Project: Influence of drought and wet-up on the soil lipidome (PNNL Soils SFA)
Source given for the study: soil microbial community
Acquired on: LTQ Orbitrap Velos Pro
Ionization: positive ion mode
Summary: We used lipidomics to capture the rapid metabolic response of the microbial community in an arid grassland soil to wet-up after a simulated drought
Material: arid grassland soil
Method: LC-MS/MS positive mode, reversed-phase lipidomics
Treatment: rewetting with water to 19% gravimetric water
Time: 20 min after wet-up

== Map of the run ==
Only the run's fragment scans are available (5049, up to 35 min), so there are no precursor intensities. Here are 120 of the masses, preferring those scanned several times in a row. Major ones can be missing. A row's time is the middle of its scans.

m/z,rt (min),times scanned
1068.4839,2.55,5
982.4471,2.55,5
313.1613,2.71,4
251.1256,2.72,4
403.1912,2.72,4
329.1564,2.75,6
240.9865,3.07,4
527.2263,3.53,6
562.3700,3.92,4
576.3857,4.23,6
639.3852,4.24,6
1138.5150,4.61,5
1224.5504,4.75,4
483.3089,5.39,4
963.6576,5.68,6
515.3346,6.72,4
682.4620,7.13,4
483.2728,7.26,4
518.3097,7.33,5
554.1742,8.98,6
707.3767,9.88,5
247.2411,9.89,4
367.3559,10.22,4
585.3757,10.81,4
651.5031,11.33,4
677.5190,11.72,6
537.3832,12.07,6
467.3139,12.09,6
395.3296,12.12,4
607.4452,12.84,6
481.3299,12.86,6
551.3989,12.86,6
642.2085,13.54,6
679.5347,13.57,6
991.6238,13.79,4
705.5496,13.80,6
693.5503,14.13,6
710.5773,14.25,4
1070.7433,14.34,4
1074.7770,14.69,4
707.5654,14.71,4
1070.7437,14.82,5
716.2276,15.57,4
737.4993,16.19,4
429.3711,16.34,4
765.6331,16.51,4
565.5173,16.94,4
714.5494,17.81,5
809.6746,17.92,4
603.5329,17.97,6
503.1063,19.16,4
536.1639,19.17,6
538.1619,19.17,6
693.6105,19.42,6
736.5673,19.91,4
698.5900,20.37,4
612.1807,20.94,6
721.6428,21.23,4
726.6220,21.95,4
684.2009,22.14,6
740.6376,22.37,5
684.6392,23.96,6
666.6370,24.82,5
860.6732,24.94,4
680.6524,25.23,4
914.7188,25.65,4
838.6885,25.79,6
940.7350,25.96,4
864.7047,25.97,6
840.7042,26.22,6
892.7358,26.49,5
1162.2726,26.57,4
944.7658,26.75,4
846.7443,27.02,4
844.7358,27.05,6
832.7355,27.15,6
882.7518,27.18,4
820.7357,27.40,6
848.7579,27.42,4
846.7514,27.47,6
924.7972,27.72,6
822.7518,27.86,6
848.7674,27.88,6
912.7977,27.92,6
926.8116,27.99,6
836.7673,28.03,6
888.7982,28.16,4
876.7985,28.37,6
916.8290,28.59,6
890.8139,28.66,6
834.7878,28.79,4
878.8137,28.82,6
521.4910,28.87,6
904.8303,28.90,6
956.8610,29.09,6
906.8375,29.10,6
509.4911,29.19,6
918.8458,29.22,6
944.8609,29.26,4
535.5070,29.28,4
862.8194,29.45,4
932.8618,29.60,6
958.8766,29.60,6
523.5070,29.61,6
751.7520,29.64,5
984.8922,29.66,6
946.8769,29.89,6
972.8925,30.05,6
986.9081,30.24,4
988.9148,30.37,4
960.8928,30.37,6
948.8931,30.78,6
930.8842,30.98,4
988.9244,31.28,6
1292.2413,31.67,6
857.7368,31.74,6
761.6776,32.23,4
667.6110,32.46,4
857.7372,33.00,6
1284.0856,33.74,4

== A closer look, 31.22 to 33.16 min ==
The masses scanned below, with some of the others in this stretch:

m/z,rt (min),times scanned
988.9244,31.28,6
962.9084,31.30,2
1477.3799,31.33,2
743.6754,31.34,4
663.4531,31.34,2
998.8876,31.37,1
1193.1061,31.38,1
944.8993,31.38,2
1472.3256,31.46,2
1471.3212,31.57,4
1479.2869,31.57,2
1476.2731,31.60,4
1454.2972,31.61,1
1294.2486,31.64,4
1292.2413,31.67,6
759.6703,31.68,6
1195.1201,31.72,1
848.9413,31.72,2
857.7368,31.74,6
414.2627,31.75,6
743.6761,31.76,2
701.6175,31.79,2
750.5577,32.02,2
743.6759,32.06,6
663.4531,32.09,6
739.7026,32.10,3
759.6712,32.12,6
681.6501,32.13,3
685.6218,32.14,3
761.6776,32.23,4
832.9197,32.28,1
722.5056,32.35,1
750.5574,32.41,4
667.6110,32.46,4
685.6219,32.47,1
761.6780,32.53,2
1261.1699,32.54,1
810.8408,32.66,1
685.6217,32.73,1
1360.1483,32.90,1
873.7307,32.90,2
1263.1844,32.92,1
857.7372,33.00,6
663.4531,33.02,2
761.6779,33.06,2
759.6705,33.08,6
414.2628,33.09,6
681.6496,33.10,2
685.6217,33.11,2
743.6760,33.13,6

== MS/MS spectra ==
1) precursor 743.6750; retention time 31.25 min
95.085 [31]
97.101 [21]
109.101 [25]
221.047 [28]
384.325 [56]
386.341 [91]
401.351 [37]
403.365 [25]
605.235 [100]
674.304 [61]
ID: By mass alone: 109.101 C8H13+, 97.101 C7H13+, 95.085 C7H11+. No formula scored well. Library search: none.

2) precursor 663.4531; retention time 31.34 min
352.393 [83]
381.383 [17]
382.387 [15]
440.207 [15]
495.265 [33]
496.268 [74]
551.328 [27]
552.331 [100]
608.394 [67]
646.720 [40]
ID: Composition C42H64O4P+; not identified further.

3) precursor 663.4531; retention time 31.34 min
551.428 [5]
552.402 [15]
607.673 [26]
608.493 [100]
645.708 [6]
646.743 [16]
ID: Composition C42H64O4P+; not identified further. A better scan would help confirm this. Much of the strong signal is not assigned to this ion.

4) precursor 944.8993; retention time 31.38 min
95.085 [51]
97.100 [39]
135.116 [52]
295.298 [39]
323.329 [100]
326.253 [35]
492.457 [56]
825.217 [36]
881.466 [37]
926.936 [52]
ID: Tentative composition C61H118NO5+. A better scan would help confirm this.
Annotated peaks:
  95.085 C7H11+
  97.100 C7H13+
  135.116 C10H15+
  295.298 C20H39O+
  323.329 C22H43O+
  492.457 C35H58N+

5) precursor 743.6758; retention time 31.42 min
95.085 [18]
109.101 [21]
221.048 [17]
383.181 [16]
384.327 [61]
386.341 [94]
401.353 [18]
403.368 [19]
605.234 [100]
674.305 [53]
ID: By mass alone: 109.101 C8H13+, 95.085 C7H11+. No formula scored well. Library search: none.

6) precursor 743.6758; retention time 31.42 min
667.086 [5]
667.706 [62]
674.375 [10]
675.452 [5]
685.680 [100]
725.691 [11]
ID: Ranked ion formulas (unconfirmed): C44H92N2O4P+ 0.15. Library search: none.

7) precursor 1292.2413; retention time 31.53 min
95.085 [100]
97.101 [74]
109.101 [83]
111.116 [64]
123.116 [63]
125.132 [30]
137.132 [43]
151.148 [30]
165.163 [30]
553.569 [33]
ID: By mass alone: 165.163 C12H21+, 151.148 C11H19+, 137.132 C10H17+, 125.132 C9H17+, 123.116 C9H15+, 111.116 C8H15+, 109.101 C8H13+, 97.101 C7H13+, 95.085 C7H11+. No formula scored well. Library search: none.

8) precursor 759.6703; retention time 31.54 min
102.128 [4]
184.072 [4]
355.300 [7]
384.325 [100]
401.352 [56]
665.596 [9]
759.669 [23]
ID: Ranked ion formulas (unconfirmed): C44H92N2O5P+ 0.17. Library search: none.

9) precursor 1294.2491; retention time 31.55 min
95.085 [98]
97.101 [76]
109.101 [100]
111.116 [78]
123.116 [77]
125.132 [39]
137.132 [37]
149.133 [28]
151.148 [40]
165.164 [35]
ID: By mass alone: 165.164 C12H21+, 151.148 C11H19+, 149.133 C11H17+, 137.132 C10H17+, 125.132 C9H17+, 123.116 C9H15+, 111.116 C8H15+, 109.101 C8H13+, 97.101 C7H13+, 95.085 C7H11+. No formula scored well. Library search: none.

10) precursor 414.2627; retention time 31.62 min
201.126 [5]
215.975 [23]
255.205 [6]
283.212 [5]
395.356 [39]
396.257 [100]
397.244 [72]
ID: Tentative composition C25H36NO4+. A better scan would help confirm this.

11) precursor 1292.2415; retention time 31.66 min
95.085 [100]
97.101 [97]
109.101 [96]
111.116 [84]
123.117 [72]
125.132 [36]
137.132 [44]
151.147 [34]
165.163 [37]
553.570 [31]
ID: By mass alone: 165.163 C12H21+, 151.147 C11H19+, 137.132 C10H17+, 125.132 C9H17+, 123.117 C9H15+, 111.116 C8H15+, 109.101 C8H13+, 97.101 C7H13+, 95.085 C7H11+. No formula scored well. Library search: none.

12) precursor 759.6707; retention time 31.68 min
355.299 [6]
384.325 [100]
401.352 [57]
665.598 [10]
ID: Ranked ion formulas (unconfirmed): C44H92N2O5P+ 0.21. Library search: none.

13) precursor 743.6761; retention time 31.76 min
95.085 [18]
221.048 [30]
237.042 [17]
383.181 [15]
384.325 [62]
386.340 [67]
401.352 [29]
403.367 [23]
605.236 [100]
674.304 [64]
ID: Tentative composition C49H88N2NaO+. A better scan would help confirm this.

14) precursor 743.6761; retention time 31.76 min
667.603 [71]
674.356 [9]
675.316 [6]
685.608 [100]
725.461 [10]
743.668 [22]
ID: Tentative composition C49H88N2NaO+. A better scan would help confirm this.
Annotated peaks:
  685.608 C46H80NNaO+•
  743.668 C49H88N2NaO+ (precursor)

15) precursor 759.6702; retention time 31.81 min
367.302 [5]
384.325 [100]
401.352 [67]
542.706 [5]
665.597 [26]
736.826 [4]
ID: Ranked ion formulas (unconfirmed): C44H92N2O5P+ 0.11. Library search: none.

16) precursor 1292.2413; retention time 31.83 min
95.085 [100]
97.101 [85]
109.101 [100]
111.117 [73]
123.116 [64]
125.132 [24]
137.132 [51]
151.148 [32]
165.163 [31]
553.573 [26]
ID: By mass alone: 165.163 C12H21+, 151.148 C11H19+, 137.132 C10H17+, 125.132 C9H17+, 123.116 C9H15+, 111.117 C8H15+, 109.101 C8H13+, 97.101 C7H13+, 95.085 C7H11+. No formula scored well. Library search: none.

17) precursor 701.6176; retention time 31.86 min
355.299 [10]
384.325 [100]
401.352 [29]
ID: [M+H]+ of C44H80N2O4; a weak lead is CCCCCCC(O)CCCCCCCCCCC(=O)NCc1cccc(CNC(=O)CCCCCCCCCCC(O)CCCCCC)c1 or something close to it.
Annotated peaks:
  355.299 C25H39O+
  384.325 C26H42NO+
  401.352 C26H45N2O+

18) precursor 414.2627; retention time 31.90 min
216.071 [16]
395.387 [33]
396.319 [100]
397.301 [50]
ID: Composition C25H36NO4+; not identified further. A better scan would help confirm this. Much of the strong signal is not assigned to this ion.

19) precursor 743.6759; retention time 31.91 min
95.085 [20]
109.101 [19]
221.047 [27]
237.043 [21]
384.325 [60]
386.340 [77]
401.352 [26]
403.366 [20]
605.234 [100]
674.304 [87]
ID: Tentative composition C49H88N2NaO+. A better scan would help confirm this.
Annotated peaks:
  95.085 C7H11+
  109.101 C8H13+
  384.325 C26H42NO+
  386.340 C26H44NO+
  401.352 C26H45N2O+

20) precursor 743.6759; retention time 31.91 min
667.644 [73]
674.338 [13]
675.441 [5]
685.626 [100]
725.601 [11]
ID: Tentative composition C49H88N2NaO+. A better scan would help confirm this.
Annotated peaks:
  667.644 C43H84N2NaO+
  685.626 C47H82NaO+

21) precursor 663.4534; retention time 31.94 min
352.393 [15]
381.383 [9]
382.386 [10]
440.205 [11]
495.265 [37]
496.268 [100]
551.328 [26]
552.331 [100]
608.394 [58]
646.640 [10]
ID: Composition C42H64O4P+; not identified further.

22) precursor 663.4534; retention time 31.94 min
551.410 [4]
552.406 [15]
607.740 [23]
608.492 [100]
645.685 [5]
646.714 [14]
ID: Composition C42H64O4P+; not identified further. A better scan would help confirm this. Much of the strong signal is not assigned to this ion.

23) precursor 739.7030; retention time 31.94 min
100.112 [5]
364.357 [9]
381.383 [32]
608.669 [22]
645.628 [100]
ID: Ranked ion formulas (unconfirmed): C49H91N2O2+ 0.67. Assuming C49H91N2O2+: fragment formulas: 645.628 C42H81N2O2+, 608.669 C41H86NO+, 381.383 C24H49N2O+, 364.357 C24H46NO+, 100.112 C6H14N+. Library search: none.

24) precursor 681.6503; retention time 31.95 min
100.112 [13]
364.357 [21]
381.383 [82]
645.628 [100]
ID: [M+H]+ of C42H84N2O4; a weak lead is CCCCCCC(O)CCCCCCCCCCC(=O)NCCCCCCNC(=O)CCCCCCCCCCC(O)CCCCCC or something close to it.
Annotated peaks:
  100.112 C6H14N+
  364.357 C24H46NO+
  381.383 C24H49N2O+
  645.628 C42H81N2O2+

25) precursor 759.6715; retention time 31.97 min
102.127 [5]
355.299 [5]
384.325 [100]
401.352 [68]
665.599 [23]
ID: By mass alone: 102.127 C6H16N+. Ranked ion formulas (unconfirmed): C44H92N2O5P+ 0.23. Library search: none.

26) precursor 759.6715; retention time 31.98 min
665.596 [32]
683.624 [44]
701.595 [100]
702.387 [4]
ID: Ranked ion formulas (unconfirmed): C51H87N2O2+ 0.14. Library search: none.

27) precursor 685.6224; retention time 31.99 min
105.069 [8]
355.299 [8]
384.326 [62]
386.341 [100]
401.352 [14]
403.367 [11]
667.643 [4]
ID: Tentative composition C44H81N2O3+.
Annotated peaks:
  105.069 C8H9+
  355.299 C25H39O+
  384.326 C26H42NO+
  386.341 C26H44NO+
  401.352 C26H45N2O+
  403.367 C26H47N2O+
Structure candidates for C44H80N2O3 [M+H]+, most likely first:
  CCCCCCCCCCCCCCCCCC(=O)NCc1cccc(CNC(=O)CCCCCCCCCCC(O)CCCCCC)c1 0.15
  CCCCCCCCCCCCCCCCCC(=O)NCc1ccc(CNC(=O)CCCCCCCCCCC(O)CCCCCC)cc1 (in silico) 0.04
  not listed 0.81

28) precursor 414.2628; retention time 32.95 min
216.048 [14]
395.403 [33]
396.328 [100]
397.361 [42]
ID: Composition C25H36NO4+; not identified further. A better scan would help confirm this. Much of the strong signal is not assigned to this ion.

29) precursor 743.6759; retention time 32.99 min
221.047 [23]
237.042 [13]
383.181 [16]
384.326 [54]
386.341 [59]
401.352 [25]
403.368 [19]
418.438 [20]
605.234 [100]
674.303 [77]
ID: No formula scored well. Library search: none.

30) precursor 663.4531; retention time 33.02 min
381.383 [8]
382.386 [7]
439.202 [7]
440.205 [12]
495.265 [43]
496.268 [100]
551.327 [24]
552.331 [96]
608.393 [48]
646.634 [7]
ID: Composition C42H64O4P+; not identified further. Much of the strong signal is not assigned to this ion.

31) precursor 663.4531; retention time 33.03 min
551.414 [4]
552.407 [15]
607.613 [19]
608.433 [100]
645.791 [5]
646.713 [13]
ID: [M+H]+ of C42H63O4P, probably Tris(2,4-di-tert-butylphenyl)phosphate, CC(C)(C)c1ccc(OP(=O)(Oc2ccc(C(C)(C)C)cc2C(C)(C)C)Oc2ccc(C(C)(C)C)cc2C(C)(C)C)c(C(C)(C)C)c1. A better scan would help confirm this.
Annotated peaks:
  608.433 C39H61O3P+•
Structure candidates for C42H63O4P [M+H]+, most likely first:
  Tris(2,4-di-tert-butylphenyl)phosphate, CC(C)(C)c1ccc(OP(=O)(Oc2ccc(C(C)(C)C)cc2C(C)(C)C)Oc2ccc(C(C)(C)C)cc2C(C)(C)C)c(C(C)(C)C)c1 0.77
  not listed 0.23

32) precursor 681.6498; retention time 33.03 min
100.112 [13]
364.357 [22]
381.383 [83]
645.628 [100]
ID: [M+H]+ of C42H84N2O4; a weak lead is CCCCCCC(O)CCCCCCCCCCC(=O)NCCCCCCNC(=O)CCCCCCCCCCC(O)CCCCCC or something close to it.
Annotated peaks:
  100.112 C6H14N+
  364.357 C24H46NO+
  381.383 C24H49N2O+
  645.628 C42H81N2O2+

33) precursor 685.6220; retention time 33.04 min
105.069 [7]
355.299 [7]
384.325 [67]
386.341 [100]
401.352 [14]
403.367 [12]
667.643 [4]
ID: Tentative composition C44H81N2O3+.
Annotated peaks:
  105.069 C8H9+
  355.299 C25H39O+
  384.325 C26H42NO+
  386.341 C26H44NO+
  401.352 C26H45N2O+
  403.367 C26H47N2O+
Structure candidates for C44H80N2O3 [M+H]+, most likely first:
  CCCCCCCCCCCCCCCCCC(=O)NCc1cccc(CNC(=O)CCCCCCCCCCC(O)CCCCCC)c1 0.15
  CCCCCCCCCCCCCCCCCC(=O)NCc1ccc(CNC(=O)CCCCCCCCCCC(O)CCCCCC)cc1 (in silico) 0.04
  not listed 0.81

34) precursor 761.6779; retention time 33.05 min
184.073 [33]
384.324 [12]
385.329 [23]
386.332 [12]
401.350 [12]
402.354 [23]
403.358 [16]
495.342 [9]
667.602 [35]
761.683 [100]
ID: No formula scored well. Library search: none.

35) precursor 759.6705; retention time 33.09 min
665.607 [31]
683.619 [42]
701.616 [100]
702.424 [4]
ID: Ranked ion formulas (unconfirmed): C44H92N2O5P+ 0.23. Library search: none.

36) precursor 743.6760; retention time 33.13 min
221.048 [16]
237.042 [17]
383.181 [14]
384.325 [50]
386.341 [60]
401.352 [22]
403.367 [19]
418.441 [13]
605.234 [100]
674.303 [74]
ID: Tentative composition C49H88N2NaO+. A better scan would help confirm this.

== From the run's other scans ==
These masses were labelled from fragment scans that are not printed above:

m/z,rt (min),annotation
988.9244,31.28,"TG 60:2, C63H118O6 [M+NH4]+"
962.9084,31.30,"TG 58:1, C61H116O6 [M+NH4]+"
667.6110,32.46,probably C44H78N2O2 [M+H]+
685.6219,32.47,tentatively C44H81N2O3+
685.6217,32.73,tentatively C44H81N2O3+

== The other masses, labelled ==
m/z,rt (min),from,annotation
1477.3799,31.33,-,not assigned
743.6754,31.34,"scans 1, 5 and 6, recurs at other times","not assigned (perhaps background, or a peak's tail)"
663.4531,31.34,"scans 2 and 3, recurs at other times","probably C42H64O4P+ (perhaps background, or a peak's tail)"
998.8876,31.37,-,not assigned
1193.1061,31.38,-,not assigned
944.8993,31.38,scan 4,tentatively C61H118NO5+
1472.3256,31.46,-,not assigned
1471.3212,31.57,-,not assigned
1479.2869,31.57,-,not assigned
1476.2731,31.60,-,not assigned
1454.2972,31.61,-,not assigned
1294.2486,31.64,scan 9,not assigned
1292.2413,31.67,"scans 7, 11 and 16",not assigned
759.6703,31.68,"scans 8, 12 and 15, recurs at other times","not assigned (perhaps background, or a peak's tail)"
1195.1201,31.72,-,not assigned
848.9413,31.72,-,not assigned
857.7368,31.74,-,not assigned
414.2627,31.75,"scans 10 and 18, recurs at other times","tentatively C25H36NO4+ (perhaps background, or a peak's tail)"
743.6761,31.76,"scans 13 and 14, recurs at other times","tentatively C49H88N2NaO+ (perhaps background, or a peak's tail)"
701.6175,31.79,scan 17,"tentatively CCCCCCC(O)CCCCCCCCCCC(=O)NCc1cccc(CNC(=O)CCCCCCCCCCC(O)CCCCCC)c1 or an isomer, C44H80N2O4 [M+H]+, usually a lab contaminant"
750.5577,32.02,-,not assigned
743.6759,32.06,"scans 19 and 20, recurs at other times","tentatively C49H88N2NaO+ (perhaps background, or a peak's tail)"
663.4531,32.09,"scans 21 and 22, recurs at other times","probably C42H64O4P+ (perhaps background, or a peak's tail)"
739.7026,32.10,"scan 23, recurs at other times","not assigned (perhaps background, or a peak's tail)"
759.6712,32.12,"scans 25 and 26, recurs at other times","not assigned (perhaps background, or a peak's tail)"
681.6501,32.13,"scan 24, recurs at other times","tentatively CCCCCCC(O)CCCCCCCCCCC(=O)NCCCCCCNC(=O)CCCCCCCCCCC(O)CCCCCC or an isomer, C42H84N2O4 [M+H]+, usually a lab contaminant (perhaps background, or a peak's tail)"
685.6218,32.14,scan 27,tentatively C44H81N2O3+
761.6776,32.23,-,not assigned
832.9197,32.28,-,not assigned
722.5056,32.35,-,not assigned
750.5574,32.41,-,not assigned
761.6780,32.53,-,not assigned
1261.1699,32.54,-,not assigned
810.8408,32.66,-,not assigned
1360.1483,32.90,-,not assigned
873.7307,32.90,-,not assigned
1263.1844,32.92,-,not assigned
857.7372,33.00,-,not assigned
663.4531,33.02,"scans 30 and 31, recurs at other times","likely Tris(2,4-di-tert-butylphenyl)phosphate, C42H63O4P [M+H]+, usually a lab contaminant (perhaps background, or a peak's tail)"
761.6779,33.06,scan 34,not assigned
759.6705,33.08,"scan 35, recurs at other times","not assigned (perhaps background, or a peak's tail)"
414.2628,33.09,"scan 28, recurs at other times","probably C25H36NO4+ (the spectrum may be mixed) (perhaps background, or a peak's tail)"
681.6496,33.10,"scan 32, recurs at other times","tentatively CCCCCCC(O)CCCCCCCCCCC(=O)NCCCCCCNC(=O)CCCCCCCCCCC(O)CCCCCC or an isomer, C42H84N2O4 [M+H]+, usually a lab contaminant (perhaps background, or a peak's tail)"
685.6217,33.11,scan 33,tentatively C44H81N2O3+
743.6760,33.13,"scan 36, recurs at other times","tentatively C49H88N2NaO+ (perhaps background, or a peak's tail)"